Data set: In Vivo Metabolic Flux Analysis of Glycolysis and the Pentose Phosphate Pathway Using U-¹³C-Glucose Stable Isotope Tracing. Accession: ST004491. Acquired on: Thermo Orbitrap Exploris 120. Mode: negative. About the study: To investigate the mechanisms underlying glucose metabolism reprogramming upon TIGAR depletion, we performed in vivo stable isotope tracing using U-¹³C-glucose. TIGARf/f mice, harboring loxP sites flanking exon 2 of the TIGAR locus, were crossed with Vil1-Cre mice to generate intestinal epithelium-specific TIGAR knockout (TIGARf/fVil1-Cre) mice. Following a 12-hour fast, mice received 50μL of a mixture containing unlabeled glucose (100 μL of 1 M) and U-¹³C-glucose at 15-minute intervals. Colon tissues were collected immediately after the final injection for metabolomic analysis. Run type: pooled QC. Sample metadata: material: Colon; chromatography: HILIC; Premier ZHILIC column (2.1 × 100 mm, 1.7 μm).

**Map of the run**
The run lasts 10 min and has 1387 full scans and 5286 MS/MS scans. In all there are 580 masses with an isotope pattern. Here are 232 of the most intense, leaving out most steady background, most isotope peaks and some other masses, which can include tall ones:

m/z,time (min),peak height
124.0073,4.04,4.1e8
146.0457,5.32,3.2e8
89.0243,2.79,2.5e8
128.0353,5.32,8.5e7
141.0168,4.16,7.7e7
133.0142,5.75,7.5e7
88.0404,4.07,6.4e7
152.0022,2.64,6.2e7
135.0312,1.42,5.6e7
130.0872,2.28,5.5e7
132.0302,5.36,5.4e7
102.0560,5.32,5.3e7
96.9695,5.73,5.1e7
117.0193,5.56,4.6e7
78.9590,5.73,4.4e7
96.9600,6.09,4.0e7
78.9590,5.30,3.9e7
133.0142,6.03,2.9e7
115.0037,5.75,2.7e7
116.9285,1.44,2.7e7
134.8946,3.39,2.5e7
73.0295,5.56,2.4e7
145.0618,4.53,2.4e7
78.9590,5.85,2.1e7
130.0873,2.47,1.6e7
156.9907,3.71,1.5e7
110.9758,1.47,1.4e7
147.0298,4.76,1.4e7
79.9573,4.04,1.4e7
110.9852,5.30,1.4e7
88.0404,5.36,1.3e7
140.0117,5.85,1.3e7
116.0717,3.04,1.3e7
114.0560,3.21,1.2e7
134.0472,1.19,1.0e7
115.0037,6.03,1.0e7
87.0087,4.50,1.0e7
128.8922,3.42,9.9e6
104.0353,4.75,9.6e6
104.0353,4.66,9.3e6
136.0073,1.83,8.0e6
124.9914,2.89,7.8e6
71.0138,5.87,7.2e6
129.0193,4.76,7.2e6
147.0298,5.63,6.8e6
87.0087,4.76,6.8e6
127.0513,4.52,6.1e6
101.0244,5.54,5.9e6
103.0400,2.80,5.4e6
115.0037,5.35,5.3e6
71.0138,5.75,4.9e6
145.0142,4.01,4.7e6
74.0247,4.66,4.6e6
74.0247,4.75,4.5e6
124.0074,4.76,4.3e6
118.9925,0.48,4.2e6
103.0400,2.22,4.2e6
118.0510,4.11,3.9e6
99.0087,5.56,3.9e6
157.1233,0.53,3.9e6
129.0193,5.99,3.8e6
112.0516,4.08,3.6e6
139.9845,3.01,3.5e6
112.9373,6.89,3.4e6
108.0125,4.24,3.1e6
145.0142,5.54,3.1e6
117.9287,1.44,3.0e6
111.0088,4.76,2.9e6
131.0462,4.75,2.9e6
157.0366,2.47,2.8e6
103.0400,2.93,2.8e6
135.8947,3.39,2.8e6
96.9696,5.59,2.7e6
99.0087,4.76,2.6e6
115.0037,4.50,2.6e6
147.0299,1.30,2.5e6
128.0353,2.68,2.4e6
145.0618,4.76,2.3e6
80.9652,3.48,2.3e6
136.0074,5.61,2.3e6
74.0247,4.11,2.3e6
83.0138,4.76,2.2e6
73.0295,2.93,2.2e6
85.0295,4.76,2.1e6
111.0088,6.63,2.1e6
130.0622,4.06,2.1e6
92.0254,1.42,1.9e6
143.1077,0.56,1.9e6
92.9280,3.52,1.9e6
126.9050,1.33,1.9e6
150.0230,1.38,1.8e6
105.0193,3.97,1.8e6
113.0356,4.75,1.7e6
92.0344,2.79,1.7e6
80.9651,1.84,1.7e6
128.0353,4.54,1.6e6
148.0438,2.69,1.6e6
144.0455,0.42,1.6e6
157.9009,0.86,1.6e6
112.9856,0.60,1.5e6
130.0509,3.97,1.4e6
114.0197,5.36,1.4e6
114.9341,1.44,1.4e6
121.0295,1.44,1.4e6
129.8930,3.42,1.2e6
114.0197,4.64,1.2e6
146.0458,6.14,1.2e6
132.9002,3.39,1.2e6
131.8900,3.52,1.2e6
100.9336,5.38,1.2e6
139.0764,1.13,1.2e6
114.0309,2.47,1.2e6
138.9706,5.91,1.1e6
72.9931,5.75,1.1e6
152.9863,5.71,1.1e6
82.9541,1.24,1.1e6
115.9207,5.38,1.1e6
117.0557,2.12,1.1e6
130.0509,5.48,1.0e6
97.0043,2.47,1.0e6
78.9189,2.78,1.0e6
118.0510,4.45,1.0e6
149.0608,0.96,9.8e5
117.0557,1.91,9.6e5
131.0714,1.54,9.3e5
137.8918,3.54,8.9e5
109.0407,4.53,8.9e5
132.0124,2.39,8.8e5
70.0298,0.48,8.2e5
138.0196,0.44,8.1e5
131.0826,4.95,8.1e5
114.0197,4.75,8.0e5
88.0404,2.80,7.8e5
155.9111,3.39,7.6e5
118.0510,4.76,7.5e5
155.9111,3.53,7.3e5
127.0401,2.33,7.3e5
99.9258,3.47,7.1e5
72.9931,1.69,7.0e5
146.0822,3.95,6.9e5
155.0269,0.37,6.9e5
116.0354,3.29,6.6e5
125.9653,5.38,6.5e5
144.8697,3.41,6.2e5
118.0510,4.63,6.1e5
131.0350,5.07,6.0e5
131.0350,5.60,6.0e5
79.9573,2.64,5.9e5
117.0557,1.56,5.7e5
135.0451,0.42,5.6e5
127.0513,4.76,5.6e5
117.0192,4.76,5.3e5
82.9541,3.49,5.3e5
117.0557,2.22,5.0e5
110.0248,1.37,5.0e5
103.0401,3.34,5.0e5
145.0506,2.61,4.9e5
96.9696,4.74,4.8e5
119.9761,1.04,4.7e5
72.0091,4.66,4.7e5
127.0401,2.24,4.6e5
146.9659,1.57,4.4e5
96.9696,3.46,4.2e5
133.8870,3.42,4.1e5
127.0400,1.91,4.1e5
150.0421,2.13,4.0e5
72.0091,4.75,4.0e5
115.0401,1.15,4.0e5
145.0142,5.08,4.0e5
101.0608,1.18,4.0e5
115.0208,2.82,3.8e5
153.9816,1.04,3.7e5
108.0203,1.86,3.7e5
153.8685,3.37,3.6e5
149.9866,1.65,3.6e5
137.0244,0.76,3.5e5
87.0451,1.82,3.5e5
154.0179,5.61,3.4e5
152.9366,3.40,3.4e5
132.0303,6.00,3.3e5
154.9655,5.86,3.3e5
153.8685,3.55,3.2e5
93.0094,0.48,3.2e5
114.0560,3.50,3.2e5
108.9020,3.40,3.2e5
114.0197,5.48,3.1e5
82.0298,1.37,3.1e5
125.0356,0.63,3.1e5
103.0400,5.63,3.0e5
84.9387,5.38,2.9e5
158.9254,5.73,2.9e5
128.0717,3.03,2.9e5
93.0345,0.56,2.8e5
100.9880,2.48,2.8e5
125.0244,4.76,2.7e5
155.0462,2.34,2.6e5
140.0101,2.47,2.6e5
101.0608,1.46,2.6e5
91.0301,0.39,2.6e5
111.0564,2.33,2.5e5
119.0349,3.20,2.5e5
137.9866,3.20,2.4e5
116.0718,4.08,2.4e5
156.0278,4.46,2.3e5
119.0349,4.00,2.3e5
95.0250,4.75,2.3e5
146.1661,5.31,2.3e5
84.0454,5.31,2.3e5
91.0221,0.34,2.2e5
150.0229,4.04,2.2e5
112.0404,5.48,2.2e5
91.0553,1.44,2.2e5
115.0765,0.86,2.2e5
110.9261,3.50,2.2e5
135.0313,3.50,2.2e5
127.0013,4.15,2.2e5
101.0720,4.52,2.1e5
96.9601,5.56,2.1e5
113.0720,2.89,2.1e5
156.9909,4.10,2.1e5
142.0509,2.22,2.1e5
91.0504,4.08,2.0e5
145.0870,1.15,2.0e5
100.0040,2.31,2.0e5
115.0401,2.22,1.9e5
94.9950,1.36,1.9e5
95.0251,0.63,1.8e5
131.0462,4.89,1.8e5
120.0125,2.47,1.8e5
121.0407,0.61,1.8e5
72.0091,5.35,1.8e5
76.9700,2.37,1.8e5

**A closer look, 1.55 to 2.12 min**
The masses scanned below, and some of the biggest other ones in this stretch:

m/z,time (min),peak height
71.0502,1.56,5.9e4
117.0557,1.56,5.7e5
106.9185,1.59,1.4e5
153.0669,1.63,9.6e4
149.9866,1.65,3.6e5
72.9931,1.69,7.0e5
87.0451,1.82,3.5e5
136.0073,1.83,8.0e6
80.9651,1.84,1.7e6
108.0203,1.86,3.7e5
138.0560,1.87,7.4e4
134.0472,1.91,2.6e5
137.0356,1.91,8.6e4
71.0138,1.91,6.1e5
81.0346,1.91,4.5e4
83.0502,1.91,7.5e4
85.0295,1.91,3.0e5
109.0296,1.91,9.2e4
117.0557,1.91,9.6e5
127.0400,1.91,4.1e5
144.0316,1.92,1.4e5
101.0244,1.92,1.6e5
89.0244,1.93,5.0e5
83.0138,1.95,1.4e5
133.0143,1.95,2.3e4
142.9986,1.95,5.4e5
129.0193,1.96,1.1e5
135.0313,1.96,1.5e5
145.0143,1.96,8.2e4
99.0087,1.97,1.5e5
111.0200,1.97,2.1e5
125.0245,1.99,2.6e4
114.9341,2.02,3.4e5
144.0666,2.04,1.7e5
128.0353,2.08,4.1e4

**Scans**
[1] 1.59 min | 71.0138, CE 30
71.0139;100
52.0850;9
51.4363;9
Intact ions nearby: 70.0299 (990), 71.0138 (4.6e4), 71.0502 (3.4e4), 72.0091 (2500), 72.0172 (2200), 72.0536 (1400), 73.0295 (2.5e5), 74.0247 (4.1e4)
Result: Composition C3H3O2-; not identified further. May be an in-source fragment.

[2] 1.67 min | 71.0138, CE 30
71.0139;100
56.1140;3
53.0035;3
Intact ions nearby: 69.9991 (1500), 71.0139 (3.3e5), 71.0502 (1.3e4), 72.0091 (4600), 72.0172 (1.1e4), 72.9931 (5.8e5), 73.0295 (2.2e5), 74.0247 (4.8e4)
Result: Composition C3H3O2-; not identified further. May be an in-source fragment.

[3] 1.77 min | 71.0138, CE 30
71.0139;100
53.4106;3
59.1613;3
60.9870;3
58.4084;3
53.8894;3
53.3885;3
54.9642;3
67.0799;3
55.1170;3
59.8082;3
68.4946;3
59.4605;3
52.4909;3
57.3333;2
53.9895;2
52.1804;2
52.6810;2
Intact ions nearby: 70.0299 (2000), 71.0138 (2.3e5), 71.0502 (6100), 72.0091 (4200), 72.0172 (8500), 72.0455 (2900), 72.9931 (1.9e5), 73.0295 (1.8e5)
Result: Composition C3H3O2-; not identified further. Another ion of the same compound would help confirm this.

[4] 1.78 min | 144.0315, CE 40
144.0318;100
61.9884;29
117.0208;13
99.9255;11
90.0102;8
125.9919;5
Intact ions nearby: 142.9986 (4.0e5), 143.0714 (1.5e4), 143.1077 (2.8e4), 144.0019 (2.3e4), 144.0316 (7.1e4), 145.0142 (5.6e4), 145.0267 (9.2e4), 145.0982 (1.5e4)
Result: Best ion formula, uncertain: C6H2N5-.

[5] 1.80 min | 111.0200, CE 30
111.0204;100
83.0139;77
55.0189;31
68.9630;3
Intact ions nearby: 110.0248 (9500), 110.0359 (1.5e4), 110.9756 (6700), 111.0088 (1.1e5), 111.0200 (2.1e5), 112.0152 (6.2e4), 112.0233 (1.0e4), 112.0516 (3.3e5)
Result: C4H3N2O2-; most likely C4H4N2O2 as [M-H]-. No structure assigned.

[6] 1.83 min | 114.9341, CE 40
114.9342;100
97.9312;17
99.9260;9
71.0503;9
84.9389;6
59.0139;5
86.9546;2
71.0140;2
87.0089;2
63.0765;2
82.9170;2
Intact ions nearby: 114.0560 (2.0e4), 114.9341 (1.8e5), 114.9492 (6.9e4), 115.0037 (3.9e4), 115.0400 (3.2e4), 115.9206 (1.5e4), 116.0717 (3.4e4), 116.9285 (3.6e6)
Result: Not annotated.

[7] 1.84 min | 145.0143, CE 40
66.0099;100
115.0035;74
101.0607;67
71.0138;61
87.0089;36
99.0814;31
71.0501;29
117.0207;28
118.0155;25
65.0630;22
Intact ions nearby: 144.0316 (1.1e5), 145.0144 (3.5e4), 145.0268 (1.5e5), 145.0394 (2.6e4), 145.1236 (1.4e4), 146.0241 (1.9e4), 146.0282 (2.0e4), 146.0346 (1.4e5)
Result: Best ion formula, uncertain: C5H5O5-. The spectrum may be mixed.

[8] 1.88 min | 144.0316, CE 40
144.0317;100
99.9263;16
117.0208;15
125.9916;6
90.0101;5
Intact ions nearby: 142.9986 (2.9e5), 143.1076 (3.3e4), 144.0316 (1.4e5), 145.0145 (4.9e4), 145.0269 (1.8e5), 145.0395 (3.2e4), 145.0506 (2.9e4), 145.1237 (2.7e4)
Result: Best ion formula, uncertain: C6H2N5-.

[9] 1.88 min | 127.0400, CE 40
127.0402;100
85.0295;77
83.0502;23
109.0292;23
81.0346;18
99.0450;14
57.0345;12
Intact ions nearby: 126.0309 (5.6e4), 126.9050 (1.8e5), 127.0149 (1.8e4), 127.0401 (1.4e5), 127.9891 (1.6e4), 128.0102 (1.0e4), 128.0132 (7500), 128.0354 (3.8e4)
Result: Composition C6H7O3-; not identified further.
Peaks:
- 127.0402: C6H7O3- precursor
- 109.0292: C6H5O2- (H2O lost)
- 99.0450: C5H7O2- (CO lost)
- 85.0295: C4H5O2- (C2H2O lost)
- 83.0502: C5H7O- (CO2 lost)
- 81.0346: C5H5O- (CH2O2 lost)
- 57.0345: C3H5O- (C3H2O2 lost)

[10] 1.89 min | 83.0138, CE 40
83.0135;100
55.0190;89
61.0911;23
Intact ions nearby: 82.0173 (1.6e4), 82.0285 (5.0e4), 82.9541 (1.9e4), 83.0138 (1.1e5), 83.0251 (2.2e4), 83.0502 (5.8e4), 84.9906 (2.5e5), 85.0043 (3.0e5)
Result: Best ion formula, uncertain: C4H3O2-. May be an in-source fragment. The spectrum may be mixed.
Peaks:
- 83.0135: C4H3O2- precursor
- 55.0190: C3H3O- (CO lost)

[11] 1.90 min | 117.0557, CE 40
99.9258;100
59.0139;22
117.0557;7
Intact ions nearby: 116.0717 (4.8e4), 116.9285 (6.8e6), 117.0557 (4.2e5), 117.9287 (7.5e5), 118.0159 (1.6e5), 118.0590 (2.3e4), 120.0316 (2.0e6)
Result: Composition C5H9O3-; not identified further. The spectrum may be mixed.

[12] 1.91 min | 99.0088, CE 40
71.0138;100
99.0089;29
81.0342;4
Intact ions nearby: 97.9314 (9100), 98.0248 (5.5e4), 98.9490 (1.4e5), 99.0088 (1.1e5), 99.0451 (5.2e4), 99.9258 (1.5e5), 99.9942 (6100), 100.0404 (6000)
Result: C4H3O3-; most likely C4H4O3 as [M-H]-. No structure assigned. The spectrum may be mixed.
Peaks:
- 99.0089: C4H3O3- precursor
- 71.0138: C3H3O2- (CO lost)

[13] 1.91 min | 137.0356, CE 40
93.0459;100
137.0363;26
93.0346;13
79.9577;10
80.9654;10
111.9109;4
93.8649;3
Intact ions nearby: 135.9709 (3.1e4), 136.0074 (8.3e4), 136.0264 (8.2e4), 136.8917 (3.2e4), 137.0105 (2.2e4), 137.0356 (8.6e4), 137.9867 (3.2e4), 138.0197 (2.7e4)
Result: C6H5N2O2-; most likely C6H6N2O2 as [M-H]-. No structure assigned.
Chance of each structure for C6H6N2O2 [M-H]-:
- Urocanic acid, O=C(O)C=Cc1cnc[nH]1, p=0.18
- 2-aminonicotinic acid, Nc1ncccc1C(=O)O, p=0.08
- 6-aminonicotinic acid, Nc1ccc(C(=O)O)cn1, p=0.03
- other, p=0.71
Peaks:
- 137.0363: C6H5N2O2- precursor
- 93.0459: C5H5N2- (CO2 lost)

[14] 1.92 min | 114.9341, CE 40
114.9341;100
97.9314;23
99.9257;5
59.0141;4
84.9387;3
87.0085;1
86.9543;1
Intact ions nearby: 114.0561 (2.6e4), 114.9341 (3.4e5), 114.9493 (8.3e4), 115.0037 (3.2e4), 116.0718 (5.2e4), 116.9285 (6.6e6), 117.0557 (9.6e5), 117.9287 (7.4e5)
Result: No confident match or formula.

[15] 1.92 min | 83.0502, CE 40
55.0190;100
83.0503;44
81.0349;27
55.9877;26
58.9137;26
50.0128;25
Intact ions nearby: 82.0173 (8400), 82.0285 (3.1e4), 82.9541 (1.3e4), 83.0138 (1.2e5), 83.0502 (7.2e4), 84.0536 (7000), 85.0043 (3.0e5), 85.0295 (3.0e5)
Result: C5H7O-; most likely C5H8O as [M-H]-. No structure assigned. The spectrum may be mixed.

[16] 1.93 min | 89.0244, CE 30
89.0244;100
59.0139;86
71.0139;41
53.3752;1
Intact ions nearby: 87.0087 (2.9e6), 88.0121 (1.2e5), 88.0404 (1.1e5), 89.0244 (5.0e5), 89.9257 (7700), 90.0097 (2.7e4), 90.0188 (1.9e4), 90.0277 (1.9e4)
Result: Tentatively Glyceraldehyde, O=CC(O)CO or a related isomer (C3H6O3, [M-H]-).
Peaks:
- 89.0244: C3H5O3- precursor
- 71.0139: C3H3O2- (H2O lost)
- 59.0139: C2H3O2- (CH2O lost)

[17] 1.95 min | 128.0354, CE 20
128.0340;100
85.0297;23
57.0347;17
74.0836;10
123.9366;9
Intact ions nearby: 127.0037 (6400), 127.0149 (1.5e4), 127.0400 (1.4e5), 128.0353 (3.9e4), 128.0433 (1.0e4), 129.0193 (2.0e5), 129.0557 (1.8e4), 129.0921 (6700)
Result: Composition C5H6NO3-; not identified further.
Peaks:
- 128.0340: C5H6NO3- precursor
- 85.0297: C4H5O2- (HNCO lost)
- 57.0347: C3H5O- (C2HNO2 lost)

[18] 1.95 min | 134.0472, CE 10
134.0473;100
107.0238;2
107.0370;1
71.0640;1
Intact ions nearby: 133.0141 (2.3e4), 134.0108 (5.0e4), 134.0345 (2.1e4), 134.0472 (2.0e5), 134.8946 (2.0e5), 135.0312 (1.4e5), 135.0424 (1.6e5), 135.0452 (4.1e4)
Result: Composition C5H4N5-; not identified further.
Peaks:
- 134.0473: C5H4N5- precursor
- 107.0370: C4H3N4- (HCN lost)

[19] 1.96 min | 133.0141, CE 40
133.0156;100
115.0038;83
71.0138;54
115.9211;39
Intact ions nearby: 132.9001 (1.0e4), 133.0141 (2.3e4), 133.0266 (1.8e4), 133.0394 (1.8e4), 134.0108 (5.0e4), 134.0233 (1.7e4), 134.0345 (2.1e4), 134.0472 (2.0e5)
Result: Composition C4H5O5-; not identified further. A better scan would help confirm this. The spectrum may be mixed.
Peaks:
- 133.0156: C4H5O5- precursor
- 115.0038: C4H3O4- (H2O lost)
- 71.0138: C3H3O2- (CH2O3 lost)

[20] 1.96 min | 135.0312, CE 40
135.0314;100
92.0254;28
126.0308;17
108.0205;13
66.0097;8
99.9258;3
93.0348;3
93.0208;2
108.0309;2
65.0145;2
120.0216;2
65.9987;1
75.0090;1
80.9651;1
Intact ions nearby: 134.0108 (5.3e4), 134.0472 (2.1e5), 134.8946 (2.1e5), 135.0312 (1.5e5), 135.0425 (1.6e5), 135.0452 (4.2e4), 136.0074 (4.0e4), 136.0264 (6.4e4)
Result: Composition C5H3N4O-; not identified further.
Peaks:
- 135.0314: C5H3N4O- precursor
- 108.0205: C4H2N3O- (HCN lost)
- 92.0254: C4H2N3- (HNCO lost)
- 65.9987: C3NO- (C2H3N3 lost)
- 65.0145: C3HN2- (C2H2N2O lost)

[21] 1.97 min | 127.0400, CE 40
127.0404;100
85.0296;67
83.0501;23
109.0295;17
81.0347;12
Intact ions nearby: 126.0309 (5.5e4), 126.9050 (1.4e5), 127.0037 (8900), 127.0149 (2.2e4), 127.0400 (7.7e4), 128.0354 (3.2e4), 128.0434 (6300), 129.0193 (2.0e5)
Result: Composition C6H7O3-; not identified further.
Peaks:
- 127.0404: C6H7O3- precursor
- 109.0295: C6H5O2- (H2O lost)
- 85.0296: C4H5O2- (C2H2O lost)
- 83.0501: C5H7O- (CO2 lost)
- 81.0347: C5H5O- (CH2O2 lost)

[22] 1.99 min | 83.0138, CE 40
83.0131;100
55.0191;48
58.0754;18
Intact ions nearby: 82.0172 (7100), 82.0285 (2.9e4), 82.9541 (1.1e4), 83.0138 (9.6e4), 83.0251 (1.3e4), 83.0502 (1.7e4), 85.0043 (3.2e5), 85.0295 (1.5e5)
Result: Composition C4H3O2-; not identified further. May be an in-source fragment.
Peaks:
- 83.0131: C4H3O2- precursor
- 55.0191: C3H3O- (CO lost)

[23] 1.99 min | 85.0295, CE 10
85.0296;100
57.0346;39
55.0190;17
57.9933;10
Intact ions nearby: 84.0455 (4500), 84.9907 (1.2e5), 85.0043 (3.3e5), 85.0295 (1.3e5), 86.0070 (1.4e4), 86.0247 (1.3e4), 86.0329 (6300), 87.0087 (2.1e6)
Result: C4H5O2-; most likely C4H6O2 as [M-H]-. No structure assigned.
Chance of each structure for C4H6O2 [M-H]-:
- Methacrylic acid, C=C(C)C(=O)O, p=0.33
- Crotonic acid, CC=CC(=O)O, p=0.14
- other, p=0.53
Peaks:
- 85.0296: C4H5O2- precursor
- 57.0346: C3H5O- (CO lost)
- 55.0190: C3H3O- (CH2O lost)

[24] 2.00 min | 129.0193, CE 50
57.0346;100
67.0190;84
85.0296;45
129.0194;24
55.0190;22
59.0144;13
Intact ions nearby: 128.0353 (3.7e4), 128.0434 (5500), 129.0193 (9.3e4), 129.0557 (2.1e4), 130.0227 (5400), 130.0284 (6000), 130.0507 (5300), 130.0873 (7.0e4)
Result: Composition C5H5O4-; not identified further.
Peaks:
- 129.0194: C5H5O4- precursor
- 85.0296: C4H5O2- (CO2 lost)
- 67.0190: C4H3O- (CH2O3 lost)
- 59.0144: C2H3O2- (C3H2O2 lost)
- 57.0346: C3H5O- (C2O3 lost)
- 55.0190: C3H3O- (C2H2O3 lost)

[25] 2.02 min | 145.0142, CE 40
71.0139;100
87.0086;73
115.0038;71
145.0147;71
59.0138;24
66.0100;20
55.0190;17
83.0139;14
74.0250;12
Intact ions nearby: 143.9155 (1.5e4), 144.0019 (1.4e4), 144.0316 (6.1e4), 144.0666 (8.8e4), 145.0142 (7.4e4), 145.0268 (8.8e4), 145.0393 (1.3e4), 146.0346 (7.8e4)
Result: Composition C5H5O5-; not identified further.
Peaks:
- 145.0147: C5H5O5- precursor
- 115.0038: C4H3O4- (CH2O lost)
- 87.0086: C3H3O3- (C2H2O2 lost)
- 83.0139: C4H3O2- (CH2O3 lost)
- 71.0139: C3H3O2- (C2H2O3 lost)
- 59.0138: C2H3O2- (C3H2O3 lost)
- 55.0190: C3H3O- (C2H2O4 lost)

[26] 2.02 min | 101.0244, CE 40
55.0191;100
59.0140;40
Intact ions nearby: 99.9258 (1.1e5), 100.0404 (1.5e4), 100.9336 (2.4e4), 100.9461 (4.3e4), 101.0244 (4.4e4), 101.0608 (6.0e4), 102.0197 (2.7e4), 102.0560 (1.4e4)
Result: Composition C4H5O3-; not identified further.
Peaks:
- 59.0140: C2H3O2- (C2H2O lost)
- 55.0191: C3H3O- (CH2O2 lost)

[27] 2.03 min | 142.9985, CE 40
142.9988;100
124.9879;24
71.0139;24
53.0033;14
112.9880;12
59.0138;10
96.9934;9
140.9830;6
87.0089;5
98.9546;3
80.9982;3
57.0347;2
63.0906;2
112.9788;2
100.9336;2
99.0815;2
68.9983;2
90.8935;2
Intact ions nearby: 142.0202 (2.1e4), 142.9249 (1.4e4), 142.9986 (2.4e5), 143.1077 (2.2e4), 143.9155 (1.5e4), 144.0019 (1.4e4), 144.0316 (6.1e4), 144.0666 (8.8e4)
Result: Composition C5H3O5-; not identified further.
Peaks:
- 142.9988: C5H3O5- precursor
- 112.9880: C4HO4- (CH2O lost)
- 96.9934: C4HO3- (CH2O2 lost)
- 87.0089: C3H3O3- (C2O2 lost)
- 80.9982: C4HO2- (CH2O3 lost)
- 71.0139: C3H3O2- (C2O3 lost)
- 68.9983: C3HO2- (C2H2O3 lost)
- 59.0138: C2H3O2- (C3O3 lost)
- 53.0033: C3HO- (C2H2O4 lost)

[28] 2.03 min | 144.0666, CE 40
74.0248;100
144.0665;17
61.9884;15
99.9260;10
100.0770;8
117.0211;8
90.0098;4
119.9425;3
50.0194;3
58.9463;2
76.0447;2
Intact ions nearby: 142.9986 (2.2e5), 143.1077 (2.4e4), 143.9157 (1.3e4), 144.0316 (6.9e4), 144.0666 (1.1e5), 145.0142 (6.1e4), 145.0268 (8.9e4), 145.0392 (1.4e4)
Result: Composition C6H10NO3-; not identified further. Class: Carboxylic acids and derivatives.
Peaks:
- 144.0665: C6H10NO3- precursor
- 100.0770: C5H10NO- (CO2 lost)
- 74.0248: C2H4NO2- (C4H6O lost)

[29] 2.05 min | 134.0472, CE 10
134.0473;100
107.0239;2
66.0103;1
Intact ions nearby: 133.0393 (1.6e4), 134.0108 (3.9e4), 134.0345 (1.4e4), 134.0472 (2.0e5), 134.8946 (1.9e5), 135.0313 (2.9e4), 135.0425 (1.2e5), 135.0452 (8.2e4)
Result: Composition C5H4N5-; not identified further.

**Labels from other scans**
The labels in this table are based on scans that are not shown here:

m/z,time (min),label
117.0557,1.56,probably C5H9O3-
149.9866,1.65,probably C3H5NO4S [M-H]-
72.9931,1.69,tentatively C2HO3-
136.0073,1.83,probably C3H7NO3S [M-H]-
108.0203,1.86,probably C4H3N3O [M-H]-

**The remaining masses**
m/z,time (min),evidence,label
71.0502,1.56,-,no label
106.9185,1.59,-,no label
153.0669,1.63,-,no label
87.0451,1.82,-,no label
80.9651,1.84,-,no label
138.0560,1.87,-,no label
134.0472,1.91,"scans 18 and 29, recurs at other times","C5H4N5- (perhaps background, or a peak's tail)"
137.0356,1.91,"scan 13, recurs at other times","probably C6H6N2O2 [M-H]- (perhaps background, or a peak's tail)"
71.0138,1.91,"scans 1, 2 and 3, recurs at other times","probably C3H3O2- (perhaps background, or a peak's tail)"
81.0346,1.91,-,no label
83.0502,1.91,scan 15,probably C5H8O [M-H]- (the spectrum may be mixed)
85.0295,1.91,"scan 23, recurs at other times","probably C4H6O2 [M-H]- (perhaps background, or a peak's tail)"
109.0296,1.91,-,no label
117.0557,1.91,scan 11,probably C5H9O3- (the spectrum may be mixed)
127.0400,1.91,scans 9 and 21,C6H7O3-
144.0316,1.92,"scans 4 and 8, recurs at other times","tentatively C6H2N5- (perhaps background, or a peak's tail)"
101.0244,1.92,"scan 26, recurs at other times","C4H5O3- (perhaps background, or a peak's tail)"
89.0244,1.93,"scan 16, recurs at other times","tentatively Glyceraldehyde or an isomer, C3H6O3 [M-H]- (perhaps background, or a peak's tail)"
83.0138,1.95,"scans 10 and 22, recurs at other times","tentatively C4H3O2- (the spectrum may be mixed) (perhaps background, or a peak's tail)"
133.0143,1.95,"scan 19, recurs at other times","probably C4H5O5- (the spectrum may be mixed) (perhaps background, or a peak's tail)"
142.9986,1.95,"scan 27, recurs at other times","C5H3O5- (perhaps background, or a peak's tail)"
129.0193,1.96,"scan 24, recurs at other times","C5H5O4- (perhaps background, or a peak's tail)"
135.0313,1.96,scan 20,C5H3N4O-
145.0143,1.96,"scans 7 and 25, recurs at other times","tentatively C5H5O5- (the spectrum may be mixed) (perhaps background, or a peak's tail)"
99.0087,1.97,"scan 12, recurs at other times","probably C4H4O3 [M-H]- (the spectrum may be mixed) (perhaps background, or a peak's tail)"
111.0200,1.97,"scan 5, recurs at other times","probably C4H4N2O2 [M-H]- (perhaps background, or a peak's tail)"
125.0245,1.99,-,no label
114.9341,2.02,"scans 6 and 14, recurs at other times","no label (perhaps background, or a peak's tail)"
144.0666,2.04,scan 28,C6H10NO3-
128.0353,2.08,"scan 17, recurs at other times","C5H6NO3- (perhaps background, or a peak's tail)"